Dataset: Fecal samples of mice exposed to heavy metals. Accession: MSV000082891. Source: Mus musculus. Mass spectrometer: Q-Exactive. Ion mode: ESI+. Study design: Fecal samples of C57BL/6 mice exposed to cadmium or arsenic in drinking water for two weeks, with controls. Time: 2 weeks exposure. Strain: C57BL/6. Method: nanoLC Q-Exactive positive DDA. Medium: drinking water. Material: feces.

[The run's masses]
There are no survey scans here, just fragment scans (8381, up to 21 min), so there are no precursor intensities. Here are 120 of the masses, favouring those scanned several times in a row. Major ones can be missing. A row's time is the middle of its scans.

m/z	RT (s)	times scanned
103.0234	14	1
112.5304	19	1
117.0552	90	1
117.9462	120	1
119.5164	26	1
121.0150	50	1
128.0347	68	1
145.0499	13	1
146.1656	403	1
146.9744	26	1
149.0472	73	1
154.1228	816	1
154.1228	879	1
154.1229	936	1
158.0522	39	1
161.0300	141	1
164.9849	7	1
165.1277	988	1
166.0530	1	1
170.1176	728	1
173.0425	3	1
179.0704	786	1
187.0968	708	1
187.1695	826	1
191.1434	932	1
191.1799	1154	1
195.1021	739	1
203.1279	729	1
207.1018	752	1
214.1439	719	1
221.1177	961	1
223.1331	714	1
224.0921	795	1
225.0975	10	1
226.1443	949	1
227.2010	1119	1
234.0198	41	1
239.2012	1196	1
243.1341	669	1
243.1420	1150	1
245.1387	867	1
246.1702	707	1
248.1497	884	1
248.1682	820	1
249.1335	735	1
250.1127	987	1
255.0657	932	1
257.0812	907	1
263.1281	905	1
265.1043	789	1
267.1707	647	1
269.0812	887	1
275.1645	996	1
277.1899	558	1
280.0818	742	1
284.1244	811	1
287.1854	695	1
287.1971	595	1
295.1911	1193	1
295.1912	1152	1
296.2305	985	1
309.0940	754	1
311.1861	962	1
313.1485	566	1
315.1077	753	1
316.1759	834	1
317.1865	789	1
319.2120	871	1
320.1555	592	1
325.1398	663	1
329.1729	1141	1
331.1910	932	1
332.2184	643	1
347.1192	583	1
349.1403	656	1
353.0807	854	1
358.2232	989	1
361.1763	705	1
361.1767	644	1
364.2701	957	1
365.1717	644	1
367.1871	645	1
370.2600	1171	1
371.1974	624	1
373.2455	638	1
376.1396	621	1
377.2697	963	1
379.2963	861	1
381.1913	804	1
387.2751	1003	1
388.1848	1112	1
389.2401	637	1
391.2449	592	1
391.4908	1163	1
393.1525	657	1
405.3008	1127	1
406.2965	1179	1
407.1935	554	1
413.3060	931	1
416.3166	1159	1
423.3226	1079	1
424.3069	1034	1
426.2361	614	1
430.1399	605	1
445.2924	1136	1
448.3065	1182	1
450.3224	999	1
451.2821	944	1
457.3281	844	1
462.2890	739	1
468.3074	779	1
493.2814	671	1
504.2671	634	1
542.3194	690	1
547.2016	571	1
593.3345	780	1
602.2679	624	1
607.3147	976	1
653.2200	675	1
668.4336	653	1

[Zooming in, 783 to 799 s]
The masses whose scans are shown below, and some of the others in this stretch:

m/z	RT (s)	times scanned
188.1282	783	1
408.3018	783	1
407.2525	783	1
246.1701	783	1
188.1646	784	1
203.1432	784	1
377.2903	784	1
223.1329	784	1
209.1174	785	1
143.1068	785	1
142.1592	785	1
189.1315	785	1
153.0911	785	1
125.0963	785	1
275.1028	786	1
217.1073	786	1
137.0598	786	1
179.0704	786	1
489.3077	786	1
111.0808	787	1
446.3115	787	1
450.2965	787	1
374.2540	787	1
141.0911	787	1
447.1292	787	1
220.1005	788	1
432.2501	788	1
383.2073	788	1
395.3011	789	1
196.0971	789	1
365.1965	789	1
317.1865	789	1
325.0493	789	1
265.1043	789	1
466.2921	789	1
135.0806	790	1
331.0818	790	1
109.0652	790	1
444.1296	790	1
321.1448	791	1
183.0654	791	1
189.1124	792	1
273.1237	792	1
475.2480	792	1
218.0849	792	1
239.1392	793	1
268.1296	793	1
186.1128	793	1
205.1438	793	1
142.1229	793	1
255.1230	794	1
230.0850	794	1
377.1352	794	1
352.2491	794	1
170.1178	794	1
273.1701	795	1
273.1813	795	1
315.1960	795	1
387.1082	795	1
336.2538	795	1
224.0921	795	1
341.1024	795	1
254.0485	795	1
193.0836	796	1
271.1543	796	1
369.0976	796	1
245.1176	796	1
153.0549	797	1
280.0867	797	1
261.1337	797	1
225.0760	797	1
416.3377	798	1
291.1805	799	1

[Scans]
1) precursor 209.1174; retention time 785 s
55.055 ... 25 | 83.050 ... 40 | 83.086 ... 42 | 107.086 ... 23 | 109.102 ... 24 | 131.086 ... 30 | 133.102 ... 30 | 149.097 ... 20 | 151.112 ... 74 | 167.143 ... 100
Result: Mass differences fit C2H4O2 to 149.097. By mass alone: 133.102 C10H13+, 131.086 C10H11+, 109.102 C8H13+, 107.086 C8H11+, 83.086 C6H11+, 83.050 C5H7O+, 55.055 C4H7+.

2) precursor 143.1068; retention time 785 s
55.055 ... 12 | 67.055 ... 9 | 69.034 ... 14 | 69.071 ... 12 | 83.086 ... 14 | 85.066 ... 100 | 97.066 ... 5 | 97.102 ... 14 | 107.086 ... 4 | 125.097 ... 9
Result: Composition C8H15O2+; not identified further.
Fragment ions:
  55.055 = C4H7+ (C4H8O2 lost)
  67.055 = C5H7+ (C3H8O2 lost)
  69.034 = C4H5O+ (C4H10O lost)
  69.071 = C5H9+ (C3H6O2 lost)
  83.086 = C6H11+ (C2H4O2 lost)
  85.066 = C5H9O+ (C3H6O lost)
  97.066 = C6H9O+ (C2H6O lost)
  97.102 = C7H13+ (CH2O2 lost)
  125.097 = C8H13O+ (H2O lost)

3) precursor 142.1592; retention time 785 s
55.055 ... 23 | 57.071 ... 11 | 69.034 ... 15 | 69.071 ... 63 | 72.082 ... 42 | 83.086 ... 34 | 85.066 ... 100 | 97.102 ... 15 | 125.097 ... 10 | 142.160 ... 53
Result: Composition C9H20N+; not identified further. Class: Organonitrogen compounds.
Fragment ions:
  55.055 = C4H7+ (C5H13N lost)
  57.071 = C4H9+ (C5H11N lost)
  69.071 = C5H9+ (C4H11N lost)
  72.082 = C4H10N+ (C5H10 lost)
  83.086 = C6H11+ (C3H9N lost)
  97.102 = C7H13+ (C2H7N lost)
  142.160 = C9H20N+ (precursor)

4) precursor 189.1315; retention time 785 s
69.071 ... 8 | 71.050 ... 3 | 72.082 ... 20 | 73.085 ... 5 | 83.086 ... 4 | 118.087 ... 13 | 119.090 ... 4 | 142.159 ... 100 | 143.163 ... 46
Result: Composition C9H18NO3+; not identified further. The selected precursor is its M+1 isotope peak.

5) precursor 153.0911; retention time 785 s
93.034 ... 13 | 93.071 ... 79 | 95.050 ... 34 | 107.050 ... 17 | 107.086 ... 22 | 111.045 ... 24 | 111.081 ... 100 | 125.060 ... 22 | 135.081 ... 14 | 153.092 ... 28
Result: Composition C9H13O2+; not identified further.
Fragment ions:
  93.034 = C6H5O+ (C3H8O lost)
  93.071 = C7H9+ (C2H4O2 lost)
  95.050 = C6H7O+ (C3H6O lost)
  107.050 = C7H7O+ (C2H6O lost)
  107.086 = C8H11+ (CH2O2 lost)
  111.045 = C6H7O2+ (C3H6 lost)
  111.081 = C7H11O+ (C2H2O lost)
  125.060 = C7H9O2+ (C2H4 lost)
  135.081 = C9H11O+ (H2O lost)
  153.092 = C9H13O2+ (precursor)

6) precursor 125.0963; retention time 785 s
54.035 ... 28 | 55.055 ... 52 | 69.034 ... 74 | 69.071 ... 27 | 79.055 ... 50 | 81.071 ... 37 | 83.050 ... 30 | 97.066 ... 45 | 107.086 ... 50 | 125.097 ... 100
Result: Composition C8H13O+; not identified further.
Fragment ions:
  55.055 = C4H7+ (C4H6O lost)
  69.034 = C4H5O+ (C4H8 lost)
  69.071 = C5H9+ (C3H4O lost)
  79.055 = C6H7+ (C2H6O lost)
  81.071 = C6H9+ (C2H4O lost)
  83.050 = C5H7O+ (C3H6 lost)
  97.066 = C6H9O+ (C2H4 lost)
  107.086 = C8H11+ (H2O lost)
  125.097 = C8H13O+ (precursor)

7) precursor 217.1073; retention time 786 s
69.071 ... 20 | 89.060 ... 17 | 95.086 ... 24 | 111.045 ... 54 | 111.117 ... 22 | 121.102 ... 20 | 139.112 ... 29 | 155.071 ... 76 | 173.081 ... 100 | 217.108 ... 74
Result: Best ion formula, uncertain: C10H17O5+.
Ranked candidates:
  Lactone G (AA-DEG), O=C1CCCCC(=O)OCCOCCO1 as [M+H]+, p=0.06
  bis(2-hydroxyethyl) hexanedioate, O=C(CCCCC(=O)OCCO)OCCO as [M+H-H2O]+, p=0.04
  something else, p=0.90
Fragment ions:
  69.071 = C5H9+
  89.060 = C4H9O2+
  95.086 = C7H11+
  111.045 = C6H7O2+
  111.117 = C8H15+
  121.102 = C9H13+ (CH4O5 lost)
  139.112 = C9H15O+ (CH2O4 lost)
  155.071 = C8H11O3+ (C2H6O2 lost)
  173.081 = C8H13O4+ (C2H4O lost)
  217.108 = C10H17O5+ (precursor)

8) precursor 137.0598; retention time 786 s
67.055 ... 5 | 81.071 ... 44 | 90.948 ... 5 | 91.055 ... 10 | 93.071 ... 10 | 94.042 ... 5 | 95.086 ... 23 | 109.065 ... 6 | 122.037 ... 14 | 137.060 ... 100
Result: Likely formula C8H8O2 ([M+H]+, ion C8H9O2+).
Fragment ions:
  67.055 = C5H7+ (C3H2O2 lost)
  81.071 = C6H9+ (C2O2 lost)
  91.055 = C7H7+ (CH2O2 lost)
  93.071 = C7H9+ (CO2 lost)
  94.042 = C6H6O+•
  109.065 = C7H9O+ (CO lost)
  122.037 = C7H6O2+•
  137.060 = C8H9O2+ (precursor)

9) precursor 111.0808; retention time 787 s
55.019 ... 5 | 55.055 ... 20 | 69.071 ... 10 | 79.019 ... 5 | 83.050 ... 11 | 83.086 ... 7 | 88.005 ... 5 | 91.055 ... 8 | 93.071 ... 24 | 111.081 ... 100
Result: Likely formula C7H10O ([M+H]+, ion C7H11O+).
Fragment ions:
  55.019 = C3H3O+ (C4H8 lost)
  55.055 = C4H7+ (C3H4O lost)
  69.071 = C5H9+ (C2H2O lost)
  83.050 = C5H7O+ (C2H4 lost)
  83.086 = C6H11+ (CO lost)
  93.071 = C7H9+ (H2O lost)
  111.081 = C7H11O+ (precursor)

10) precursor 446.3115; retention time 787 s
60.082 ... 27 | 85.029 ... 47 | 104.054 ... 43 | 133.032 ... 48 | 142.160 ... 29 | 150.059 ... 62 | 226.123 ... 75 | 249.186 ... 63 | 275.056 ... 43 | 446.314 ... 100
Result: By mass alone: 142.160 C9H20N+, 85.029 C4H5O2+. Possible markers: 85.029 (the acylcarnitine marker).

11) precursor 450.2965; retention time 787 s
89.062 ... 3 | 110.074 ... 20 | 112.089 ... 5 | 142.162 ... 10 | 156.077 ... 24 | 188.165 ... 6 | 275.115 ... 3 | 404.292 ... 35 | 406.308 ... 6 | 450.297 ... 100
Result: Mass differences fit CO2 to 406.308, CH2O2 to 404.292. Tentative formulas, best first: C24H40N3O5+ 0.71. Top candidate: [M+H]+ of C24H39N3O5. Under C24H40N3O5+: fragments: 406.308 C23H40N3O3+, 404.292 C23H38N3O3+, 188.165 C10H22NO2+, 156.077 C6H10N3O2+. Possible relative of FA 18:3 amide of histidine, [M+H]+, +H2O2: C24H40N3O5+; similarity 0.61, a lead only.

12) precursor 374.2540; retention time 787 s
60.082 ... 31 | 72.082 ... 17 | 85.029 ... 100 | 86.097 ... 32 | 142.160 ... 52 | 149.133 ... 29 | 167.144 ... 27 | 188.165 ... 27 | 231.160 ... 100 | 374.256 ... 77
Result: Fragments are those of a acylcarnitine. Mass fits CAR 12:1;O2, C19H35NO6, as [M+H]+. The places of the oxygens and of any double bond are not determined.
Fragment ions:
  60.082 = C3H10N+
  72.082 = C4H10N+
  85.029 = C4H5O2+
  86.097 = C5H12N+
  142.160 = C9H20N+
  149.133 = C11H17+
  167.144 = C11H19O+
  188.165 = C10H22NO2+
  231.160 = C12H23O4+
  374.256 = C19H36NO6+ (precursor)

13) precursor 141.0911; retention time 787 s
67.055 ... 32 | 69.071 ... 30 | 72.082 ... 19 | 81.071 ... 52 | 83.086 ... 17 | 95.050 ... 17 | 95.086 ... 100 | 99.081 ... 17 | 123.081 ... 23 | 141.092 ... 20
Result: Likely formula C8H12O2 ([M+H]+, ion C8H13O2+).
Fragment ions:
  67.055 = C5H7+ (C3H6O2 lost)
  69.071 = C5H9+ (C3H4O2 lost)
  81.071 = C6H9+ (C2H4O2 lost)
  83.086 = C6H11+ (C2H2O2 lost)
  95.050 = C6H7O+ (C2H6O lost)
  95.086 = C7H11+ (CH2O2 lost)
  99.081 = C6H11O+ (C2H2O lost)
  123.081 = C8H11O+ (H2O lost)
  141.092 = C8H13O2+ (precursor)

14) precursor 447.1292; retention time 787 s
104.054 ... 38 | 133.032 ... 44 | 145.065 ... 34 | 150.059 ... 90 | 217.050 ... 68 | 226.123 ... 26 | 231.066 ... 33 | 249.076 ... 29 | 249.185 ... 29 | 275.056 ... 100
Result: No annotation.

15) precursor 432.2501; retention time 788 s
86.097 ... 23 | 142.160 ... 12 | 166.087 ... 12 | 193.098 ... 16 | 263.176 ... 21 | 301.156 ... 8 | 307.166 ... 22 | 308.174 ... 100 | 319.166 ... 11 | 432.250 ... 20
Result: Tentative formulas, best first: C23H34N3O5+ 0.84. Top candidate: [M+H]+ of C23H33N3O5. Under C23H34N3O5+: assigned ions: 319.166 C17H23N2O4+, 307.166 C16H23N2O4+, 301.156 C17H21N2O3+, 263.176 C15H23N2O2+, 193.098 C10H13N2O2+, 166.087 C9H12NO2+, 142.160 C9H20N+, 86.097 C5H12N+.

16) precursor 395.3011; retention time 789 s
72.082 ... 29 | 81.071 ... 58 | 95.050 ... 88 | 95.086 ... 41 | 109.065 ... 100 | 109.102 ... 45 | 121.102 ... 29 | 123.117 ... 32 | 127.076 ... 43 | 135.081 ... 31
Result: By mass alone: 135.081 C9H11O+, 127.076 C7H11O2+, 123.117 C9H15+, 121.102 C9H13+, 109.102 C8H13+, 109.065 C7H9O+, 95.086 C7H11+, 95.050 C6H7O+, 81.071 C6H9+, 72.082 C4H10N+.

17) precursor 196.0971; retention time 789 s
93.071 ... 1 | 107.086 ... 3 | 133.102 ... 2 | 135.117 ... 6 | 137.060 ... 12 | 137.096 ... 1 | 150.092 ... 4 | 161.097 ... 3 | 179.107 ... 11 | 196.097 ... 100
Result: Likely formula C10H13NO3 ([M+H]+, ion C10H14NO3+).

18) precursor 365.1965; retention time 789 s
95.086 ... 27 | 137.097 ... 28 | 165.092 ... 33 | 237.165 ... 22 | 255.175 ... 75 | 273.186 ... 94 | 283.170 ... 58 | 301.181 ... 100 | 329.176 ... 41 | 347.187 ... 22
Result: Composition C20H29O6+; not identified further.
Fragment ions:
  95.086 = C7H11+
  137.097 = C9H13O+
  165.092 = C10H13O2+
  237.165 = C18H21+
  255.175 = C18H23O+
  273.186 = C18H25O2+ (C2H4O4 lost)
  283.170 = C19H23O2+
  301.181 = C19H25O3+ (CH2O2 + H2O lost)
  329.176 = C20H25O4+ (2 H2O lost)
  347.187 = C20H27O5+ (H2O lost)

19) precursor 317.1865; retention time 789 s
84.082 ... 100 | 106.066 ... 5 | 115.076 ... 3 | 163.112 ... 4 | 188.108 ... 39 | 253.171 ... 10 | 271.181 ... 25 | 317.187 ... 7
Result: Formula C18H24N2O3 ([M+H]+), rings plus double bonds: 8. No structure assigned.
Fragment ions:
  84.082 = C5H10N+
  106.066 = C7H8N+
  188.108 = C12H14NO+
  253.171 = C17H21N2+ (CH2O2 + H2O lost)
  271.181 = C17H23N2O+ (CH2O2 lost)
  317.187 = C18H25N2O3+ (precursor)

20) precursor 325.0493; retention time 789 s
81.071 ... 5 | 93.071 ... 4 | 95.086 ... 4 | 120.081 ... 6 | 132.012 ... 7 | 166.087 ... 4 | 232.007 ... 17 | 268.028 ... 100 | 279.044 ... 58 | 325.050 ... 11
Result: Level 4: C13H12N2O6S | [M+H]+.
Fragment ions:
  81.071 = C6H9+
  120.081 = C8H10N+
  132.012 = C4H6NO2S+
  232.007 = C11H6NO3S+ (C2H7NO3 lost)
  268.028 = C11H10NO5S+ (C2H3NO lost)
  279.044 = C12H11N2O4S+ (CH2O2 lost)
  325.050 = C13H13N2O6S+ (precursor)

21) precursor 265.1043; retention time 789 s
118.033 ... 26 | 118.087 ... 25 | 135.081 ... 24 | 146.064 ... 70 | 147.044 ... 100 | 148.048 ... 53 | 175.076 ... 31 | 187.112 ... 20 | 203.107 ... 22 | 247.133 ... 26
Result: Best ion formula, uncertain: C12H18NaO5+. This ion alone may not settle the call. Much of the strong signal is not assigned to this ion.

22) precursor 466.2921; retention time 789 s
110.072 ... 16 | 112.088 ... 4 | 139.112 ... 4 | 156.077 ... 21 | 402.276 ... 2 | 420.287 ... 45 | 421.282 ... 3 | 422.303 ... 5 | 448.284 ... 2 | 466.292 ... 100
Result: Best formula C24H39N3O6 as [M+H]+; not identified further.
Fragment ions:
  110.072 = C5H8N3+
  112.088 = C5H10N3+
  139.112 = C9H15O+
  156.077 = C6H10N3O2+
  402.276 = C23H36N3O3+ (CH2O2 + H2O lost)
  420.287 = C23H38N3O4+ (CH2O2 lost)
  422.303 = C23H40N3O4+ (CO2 lost)
  448.284 = C24H38N3O5+ (H2O lost)
  466.292 = C24H40N3O6+ (precursor)

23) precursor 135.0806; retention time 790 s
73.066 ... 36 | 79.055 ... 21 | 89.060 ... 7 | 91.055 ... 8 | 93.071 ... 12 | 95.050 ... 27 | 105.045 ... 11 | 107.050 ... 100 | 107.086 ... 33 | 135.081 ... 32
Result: Composition C9H11O+; not identified further.
Fragment ions:
  79.055 = C6H7+ (C3H4O lost)
  91.055 = C7H7+ (C2H4O lost)
  93.071 = C7H9+ (C2H2O lost)
  95.050 = C6H7O+ (C3H4 lost)
  107.050 = C7H7O+ (C2H4 lost)
  107.086 = C8H11+ (CO lost)
  135.081 = C9H11O+ (precursor)

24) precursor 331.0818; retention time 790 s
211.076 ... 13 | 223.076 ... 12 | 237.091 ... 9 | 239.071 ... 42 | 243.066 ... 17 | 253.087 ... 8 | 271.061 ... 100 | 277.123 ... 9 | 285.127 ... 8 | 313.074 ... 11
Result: Composition C17H15O7+; not identified further.
Fragment ions:
  211.076 = C14H11O2+
  223.076 = C15H11O2+
  239.071 = C15H11O3+ (C2H4O4 lost)
  243.066 = C14H11O4+ (C3H4O3 lost)
  253.087 = C16H13O3+ (CH2O4 lost)
  271.061 = C15H11O5+ (C2H4O2 lost)

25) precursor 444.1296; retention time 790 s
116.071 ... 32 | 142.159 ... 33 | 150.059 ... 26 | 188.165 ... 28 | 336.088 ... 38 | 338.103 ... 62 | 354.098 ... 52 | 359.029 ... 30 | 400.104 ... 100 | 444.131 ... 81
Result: Best ion formula, uncertain: C22H22NO9+.
Fragment ions:
  116.071 = C5H10NO2+
  336.088 = C19H14NO5+
  338.103 = C19H16NO5+
  354.098 = C19H16NO6+ (C3H6O3 lost)
  359.029 = C16H9NO9+•
  400.104 = C20H18NO8+ (C2H4O lost)
  444.131 = C22H22NO9+ (precursor)

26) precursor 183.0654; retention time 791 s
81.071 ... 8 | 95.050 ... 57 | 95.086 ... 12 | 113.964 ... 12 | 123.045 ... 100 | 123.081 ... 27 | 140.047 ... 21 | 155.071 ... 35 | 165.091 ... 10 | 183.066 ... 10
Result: [M+H]+ of C9H10O4; a weak lead is Syringaldehyde, COc1cc(C=O)cc(OC)c1O or something close to it.
Fragment ions:
  81.071 = C6H9+
  95.050 = C6H7O+ (C3H4O3 lost)
  95.086 = C7H11+ (C2O4 lost)
  123.045 = C7H7O2+ (C2H4O2 lost)
  140.047 = C7H8O3+•
  155.071 = C8H11O3+ (CO lost)
  183.066 = C9H11O4+ (precursor)

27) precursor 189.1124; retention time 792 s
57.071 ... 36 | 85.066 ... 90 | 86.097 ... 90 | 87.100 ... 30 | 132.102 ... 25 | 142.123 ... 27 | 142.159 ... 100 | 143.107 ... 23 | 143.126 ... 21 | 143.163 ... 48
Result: Mass differences fit CH2O2 to 143.107, C5H8O4 to 57.071. By mass alone: 143.107 C8H15O2+, 132.102 C6H14NO2+, 86.097 C5H12N+, 85.066 C5H9O+. Possible markers: 86.097 (leucine or isoleucine immonium).

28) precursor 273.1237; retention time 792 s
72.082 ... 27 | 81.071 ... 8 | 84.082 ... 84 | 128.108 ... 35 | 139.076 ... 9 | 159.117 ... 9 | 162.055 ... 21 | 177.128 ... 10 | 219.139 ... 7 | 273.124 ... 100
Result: Best ion formula, uncertain: C15H17N2O3+.
Fragment ions:
  72.082 = C4H10N+
  81.071 = C6H9+
  84.082 = C5H10N+
  139.076 = C8H11O2+
  159.117 = C12H15+
  162.055 = C9H8NO2+
  177.128 = C12H17O+ (C3N2O2 lost)
  273.124 = C15H17N2O3+ (precursor)

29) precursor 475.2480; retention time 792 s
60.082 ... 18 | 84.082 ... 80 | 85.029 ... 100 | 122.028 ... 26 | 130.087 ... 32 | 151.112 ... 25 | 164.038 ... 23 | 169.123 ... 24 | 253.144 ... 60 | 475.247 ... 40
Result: Likely formula C22H38N2O7S ([M+H]+, ion C22H39N2O7S+).
Ranked candidates for C22H38N2O7S [M+H]+:
  CCCCCC=CC(CC(=O)OC(CC(=O)[O-])C[N+](C)(C)C)SCC(NC(C)=O)C(=O)O (in silico), p=0.15
  something else, p=0.85
Fragment ions:
  60.082 = C3H10N+
  84.082 = C5H10N+
  85.029 = C4H5O2+
  122.028 = C3H8NO2S+
  130.087 = C6H12NO2+
  151.112 = C10H15O+
  164.038 = C5H10NO3S+
  169.123 = C10H17O2+
  253.144 = C14H21O4+
  475.247 = C22H39N2O7S+ (precursor)

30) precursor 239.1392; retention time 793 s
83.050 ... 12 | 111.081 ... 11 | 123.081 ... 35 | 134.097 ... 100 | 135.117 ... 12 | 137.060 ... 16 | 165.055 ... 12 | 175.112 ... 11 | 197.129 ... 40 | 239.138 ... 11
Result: Best ion formula, uncertain: C12H19N2O3+.
Fragment ions:
  83.050 = C5H7O+
  111.081 = C7H11O+
  123.081 = C8H11O+
  134.097 = C9H12N+
  135.117 = C10H15+
  137.060 = C8H9O2+
  165.055 = C9H9O3+ (C3H10N2 lost)
  197.129 = C10H17N2O2+ (C2H2O lost)
  239.138 = C12H19N2O3+ (precursor)

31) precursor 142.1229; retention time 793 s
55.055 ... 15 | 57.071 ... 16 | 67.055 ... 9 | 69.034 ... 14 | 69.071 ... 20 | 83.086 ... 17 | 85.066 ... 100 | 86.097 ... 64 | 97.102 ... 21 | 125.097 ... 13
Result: Composition C8H16NO+; not identified further.
Fragment ions:
  55.055 = C4H7+ (C4H9NO lost)
  57.071 = C4H9+ (C4H7NO lost)
  67.055 = C5H7+ (C3H9NO lost)
  69.034 = C4H5O+ (C4H11N lost)
  69.071 = C5H9+ (C3H7NO lost)
  83.086 = C6H11+ (C2H5NO lost)
  85.066 = C5H9O+ (C3H7N lost)
  86.097 = C5H12N+ (C3H4O lost)
  97.102 = C7H13+ (CH3NO lost)
  125.097 = C8H13O+ (NH3 lost)

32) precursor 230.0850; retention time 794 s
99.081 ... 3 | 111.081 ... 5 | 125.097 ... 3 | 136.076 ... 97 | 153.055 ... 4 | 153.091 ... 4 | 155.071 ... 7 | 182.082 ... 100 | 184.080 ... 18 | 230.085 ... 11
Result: Likely formula C10H15NO3S ([M+H]+, ion C10H16NO3S+).
Fragment ions:
  111.081 = C7H11O+
  136.076 = C8H10NO+ (C2H6O2S lost)
  155.071 = C8H11O3+ (C2H5NS lost)
  182.082 = C9H12NO3+ (CH4S lost)
  184.080 = C9H14NOS+ (CH2O2 lost)
  230.085 = C10H16NO3S+ (precursor)

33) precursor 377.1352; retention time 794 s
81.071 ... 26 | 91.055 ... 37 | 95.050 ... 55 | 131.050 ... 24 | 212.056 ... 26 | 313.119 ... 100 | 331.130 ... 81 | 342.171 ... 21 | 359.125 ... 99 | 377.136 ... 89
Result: Likely formula C18H20N2O7 ([M+H]+, ion C18H21N2O7+).
Fragment ions:
  81.071 = C6H9+
  91.055 = C7H7+
  95.050 = C6H7O+
  131.050 = C9H7O+
  212.056 = C9H10NO5+
  313.119 = C17H17N2O4+ (CH2O2 + H2O lost)
  331.130 = C17H19N2O5+ (CH2O2 lost)
  359.125 = C18H19N2O6+ (H2O lost)
  377.136 = C18H21N2O7+ (precursor)

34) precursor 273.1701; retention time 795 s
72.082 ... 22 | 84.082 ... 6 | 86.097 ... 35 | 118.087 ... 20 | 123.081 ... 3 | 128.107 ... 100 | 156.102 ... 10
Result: By mass alone: 128.107 C7H14NO+, 86.097 C5H12N+, 84.082 C5H10N+, 72.082 C4H10N+. Possible markers: 86.097 (leucine or isoleucine immonium).

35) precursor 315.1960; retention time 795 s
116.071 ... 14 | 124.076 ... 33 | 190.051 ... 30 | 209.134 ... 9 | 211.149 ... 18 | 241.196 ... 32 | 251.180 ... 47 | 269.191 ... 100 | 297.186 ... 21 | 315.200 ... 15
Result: Composition C20H27O3+; not identified further.
Fragment ions:
  209.134 = C16H17+
  211.149 = C16H19+
  241.196 = C18H25+ (C2H2O3 lost)
  251.180 = C19H23+ (CH2O2 + H2O lost)
  269.191 = C19H25O+ (CH2O2 lost)
  297.186 = C20H25O2+ (H2O lost)
  315.200 = C20H27O3+ (precursor)

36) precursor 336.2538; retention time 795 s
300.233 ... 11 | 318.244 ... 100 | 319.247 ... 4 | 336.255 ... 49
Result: Likely formula C20H33NO3 ([M+H]+, ion C20H34NO3+).
Fragment ions:
  300.233 = C20H30NO+ (2 H2O lost)
  318.244 = C20H32NO2+ (H2O lost)
  336.255 = C20H34NO3+ (precursor)

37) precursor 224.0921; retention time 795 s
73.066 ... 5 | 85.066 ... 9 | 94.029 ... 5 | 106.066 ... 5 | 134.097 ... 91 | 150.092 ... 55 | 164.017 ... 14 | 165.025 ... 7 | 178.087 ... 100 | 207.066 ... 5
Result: Likely formula C11H13NO4 ([M+H]+, ion C11H14NO4+).
Fragment ions:
  73.066 = C4H9O+
  85.066 = C5H9O+
  94.029 = C5H4NO+
  106.066 = C7H8N+
  134.097 = C9H12N+ (C2H2O4 lost)
  150.092 = C9H12NO+ (C2H2O3 lost)
  178.087 = C10H12NO2+ (CH2O2 lost)
  207.066 = C11H11O4+ (NH3 lost)

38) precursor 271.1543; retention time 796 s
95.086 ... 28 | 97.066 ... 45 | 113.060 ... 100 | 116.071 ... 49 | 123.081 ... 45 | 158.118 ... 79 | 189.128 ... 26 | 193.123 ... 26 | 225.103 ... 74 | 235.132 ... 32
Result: By mass alone: 123.081 C8H11O+, 113.060 C6H9O2+, 97.066 C6H9O+, 95.086 C7H11+.

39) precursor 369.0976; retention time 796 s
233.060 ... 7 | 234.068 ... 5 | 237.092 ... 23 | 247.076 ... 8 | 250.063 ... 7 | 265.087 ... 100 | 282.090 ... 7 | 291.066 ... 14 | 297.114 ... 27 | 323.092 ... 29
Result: Best ion formula, uncertain: C20H17O7+.
Fragment ions:
  233.060 = C16H9O2+
  237.092 = C16H13O2+
  247.076 = C17H11O2+
  265.087 = C17H13O3+
  291.066 = C18H11O4+ (C2H6O3 lost)
  297.114 = C18H17O4+ (C2O3 lost)
  323.092 = C19H15O5+ (CH2O2 lost)

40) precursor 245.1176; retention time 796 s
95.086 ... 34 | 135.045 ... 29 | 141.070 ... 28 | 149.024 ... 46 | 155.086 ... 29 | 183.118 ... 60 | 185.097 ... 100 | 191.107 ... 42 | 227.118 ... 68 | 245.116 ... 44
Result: Mass differences fit C2H4O2 to 185.097. By mass alone: 155.086 C12H11+, 141.070 C11H9+, 95.086 C7H11+.

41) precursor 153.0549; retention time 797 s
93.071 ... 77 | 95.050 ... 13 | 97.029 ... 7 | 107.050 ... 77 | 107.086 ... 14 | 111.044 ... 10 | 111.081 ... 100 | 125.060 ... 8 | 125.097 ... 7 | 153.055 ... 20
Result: Composition C8H9O3+; not identified further.
Fragment ions:
  95.050 = C6H7O+ (C2H2O2 lost)
  97.029 = C5H5O2+ (C3H4O lost)
  107.050 = C7H7O+ (CH2O2 lost)
  111.044 = C6H7O2+ (C2H2O lost)
  125.060 = C7H9O2+ (CO lost)
  153.055 = C8H9O3+ (precursor)

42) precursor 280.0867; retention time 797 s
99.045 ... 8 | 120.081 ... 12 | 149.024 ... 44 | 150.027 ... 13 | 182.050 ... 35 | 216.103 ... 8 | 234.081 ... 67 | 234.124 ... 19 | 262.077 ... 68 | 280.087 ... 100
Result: Likely formula C11H13N5O2S ([M+H]+, ion C11H14N5O2S+). Class: Imidazopyrimidines.
Ranked candidates for C11H13N5O2S [M+H]+:
  CSc1nc(NCC=C(C)C(=O)O)c2[nH]cnc2n1 (in silico), p=0.22
  something else, p=0.78
Fragment ions:
  99.045 = C5H7O2+
  120.081 = C8H10N+
  182.050 = C6H8N5S+ (C5H6O2 lost)
  216.103 = C11H12N4O+•
  234.081 = C10H12N5S+ (CH2O2 lost)
  262.077 = C11H12N5OS+ (H2O lost)
  280.087 = C11H14N5O2S+ (precursor)

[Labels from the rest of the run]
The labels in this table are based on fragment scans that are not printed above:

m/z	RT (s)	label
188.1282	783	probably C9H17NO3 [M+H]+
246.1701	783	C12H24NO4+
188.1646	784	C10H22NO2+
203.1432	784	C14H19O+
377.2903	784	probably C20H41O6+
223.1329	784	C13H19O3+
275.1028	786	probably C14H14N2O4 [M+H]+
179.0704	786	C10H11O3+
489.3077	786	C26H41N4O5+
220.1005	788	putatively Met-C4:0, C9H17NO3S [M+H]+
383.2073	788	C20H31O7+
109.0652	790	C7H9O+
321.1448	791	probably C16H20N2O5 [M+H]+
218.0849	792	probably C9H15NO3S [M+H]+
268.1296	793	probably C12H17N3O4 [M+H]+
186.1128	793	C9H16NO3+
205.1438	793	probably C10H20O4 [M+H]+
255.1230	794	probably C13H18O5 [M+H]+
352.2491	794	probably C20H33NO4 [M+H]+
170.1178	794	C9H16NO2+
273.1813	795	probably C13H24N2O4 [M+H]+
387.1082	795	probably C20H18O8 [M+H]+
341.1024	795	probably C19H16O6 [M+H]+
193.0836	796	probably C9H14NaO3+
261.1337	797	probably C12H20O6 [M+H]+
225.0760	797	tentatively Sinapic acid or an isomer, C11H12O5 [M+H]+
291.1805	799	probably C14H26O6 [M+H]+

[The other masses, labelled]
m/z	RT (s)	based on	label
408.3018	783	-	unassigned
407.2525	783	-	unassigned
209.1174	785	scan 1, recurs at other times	unassigned (perhaps background, or a peak's tail)
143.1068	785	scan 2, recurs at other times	C8H15O2+ (perhaps background, or a peak's tail)
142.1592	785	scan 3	C9H20N+
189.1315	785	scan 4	perhaps an isotope peak of C9H18NO3+
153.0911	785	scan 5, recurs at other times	C9H13O2+ (perhaps background, or a peak's tail)
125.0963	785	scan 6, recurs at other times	C8H13O+ (perhaps background, or a peak's tail)
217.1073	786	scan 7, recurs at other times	tentatively C10H17O5+ (perhaps background, or a peak's tail)
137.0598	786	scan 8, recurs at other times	probably C8H8O2 [M+H]+ (perhaps background, or a peak's tail)
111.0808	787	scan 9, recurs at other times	probably C7H10O [M+H]+ (perhaps background, or a peak's tail)
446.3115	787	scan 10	unassigned
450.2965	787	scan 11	unassigned
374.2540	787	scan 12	CAR 12:1;O2, C19H35NO6 [M+H]+
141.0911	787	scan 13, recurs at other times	probably C8H12O2 [M+H]+ (perhaps background, or a peak's tail)
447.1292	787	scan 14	unassigned
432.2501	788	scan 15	unassigned
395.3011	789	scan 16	unassigned
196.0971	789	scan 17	probably C10H13NO3 [M+H]+
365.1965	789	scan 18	C20H29O6+
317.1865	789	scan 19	probably C18H24N2O3 [M+H]+
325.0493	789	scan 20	probably C13H12N2O6S [M+H]+
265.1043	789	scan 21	tentatively C12H18NaO5+ (the spectrum may be mixed)
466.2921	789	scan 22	probably C24H39N3O6 [M+H]+
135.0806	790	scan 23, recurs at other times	C9H11O+ (perhaps background, or a peak's tail)
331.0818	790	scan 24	C17H15O7+
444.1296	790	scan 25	tentatively C22H22NO9+
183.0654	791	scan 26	tentatively Syringaldehyde or an isomer, C9H10O4 [M+H]+
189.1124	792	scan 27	unassigned
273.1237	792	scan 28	tentatively C15H17N2O3+
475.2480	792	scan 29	probably C22H38N2O7S [M+H]+
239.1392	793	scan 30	tentatively C12H19N2O3+
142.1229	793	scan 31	C8H16NO+
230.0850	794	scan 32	probably C10H15NO3S [M+H]+
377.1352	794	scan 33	probably C18H20N2O7 [M+H]+
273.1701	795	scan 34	unassigned
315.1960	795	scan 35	C20H27O3+
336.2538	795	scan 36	probably C20H33NO3 [M+H]+
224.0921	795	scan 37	probably C11H13NO4 [M+H]+
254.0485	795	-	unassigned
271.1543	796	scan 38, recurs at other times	unassigned (perhaps background, or a peak's tail)
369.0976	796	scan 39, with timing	probably [M+H-H2O]+ of the molecule that gives 387.1082 (C20H18O8)
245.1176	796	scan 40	unassigned
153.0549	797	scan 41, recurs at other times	C8H9O3+ (perhaps background, or a peak's tail)
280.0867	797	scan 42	probably C11H13N5O2S [M+H]+
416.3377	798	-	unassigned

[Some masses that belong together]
- At 795 s, 2 masses probably come from one molecule, C20H18O8: 387.1082 [M+H]+ and 369.0976 [M+H-H2O]+.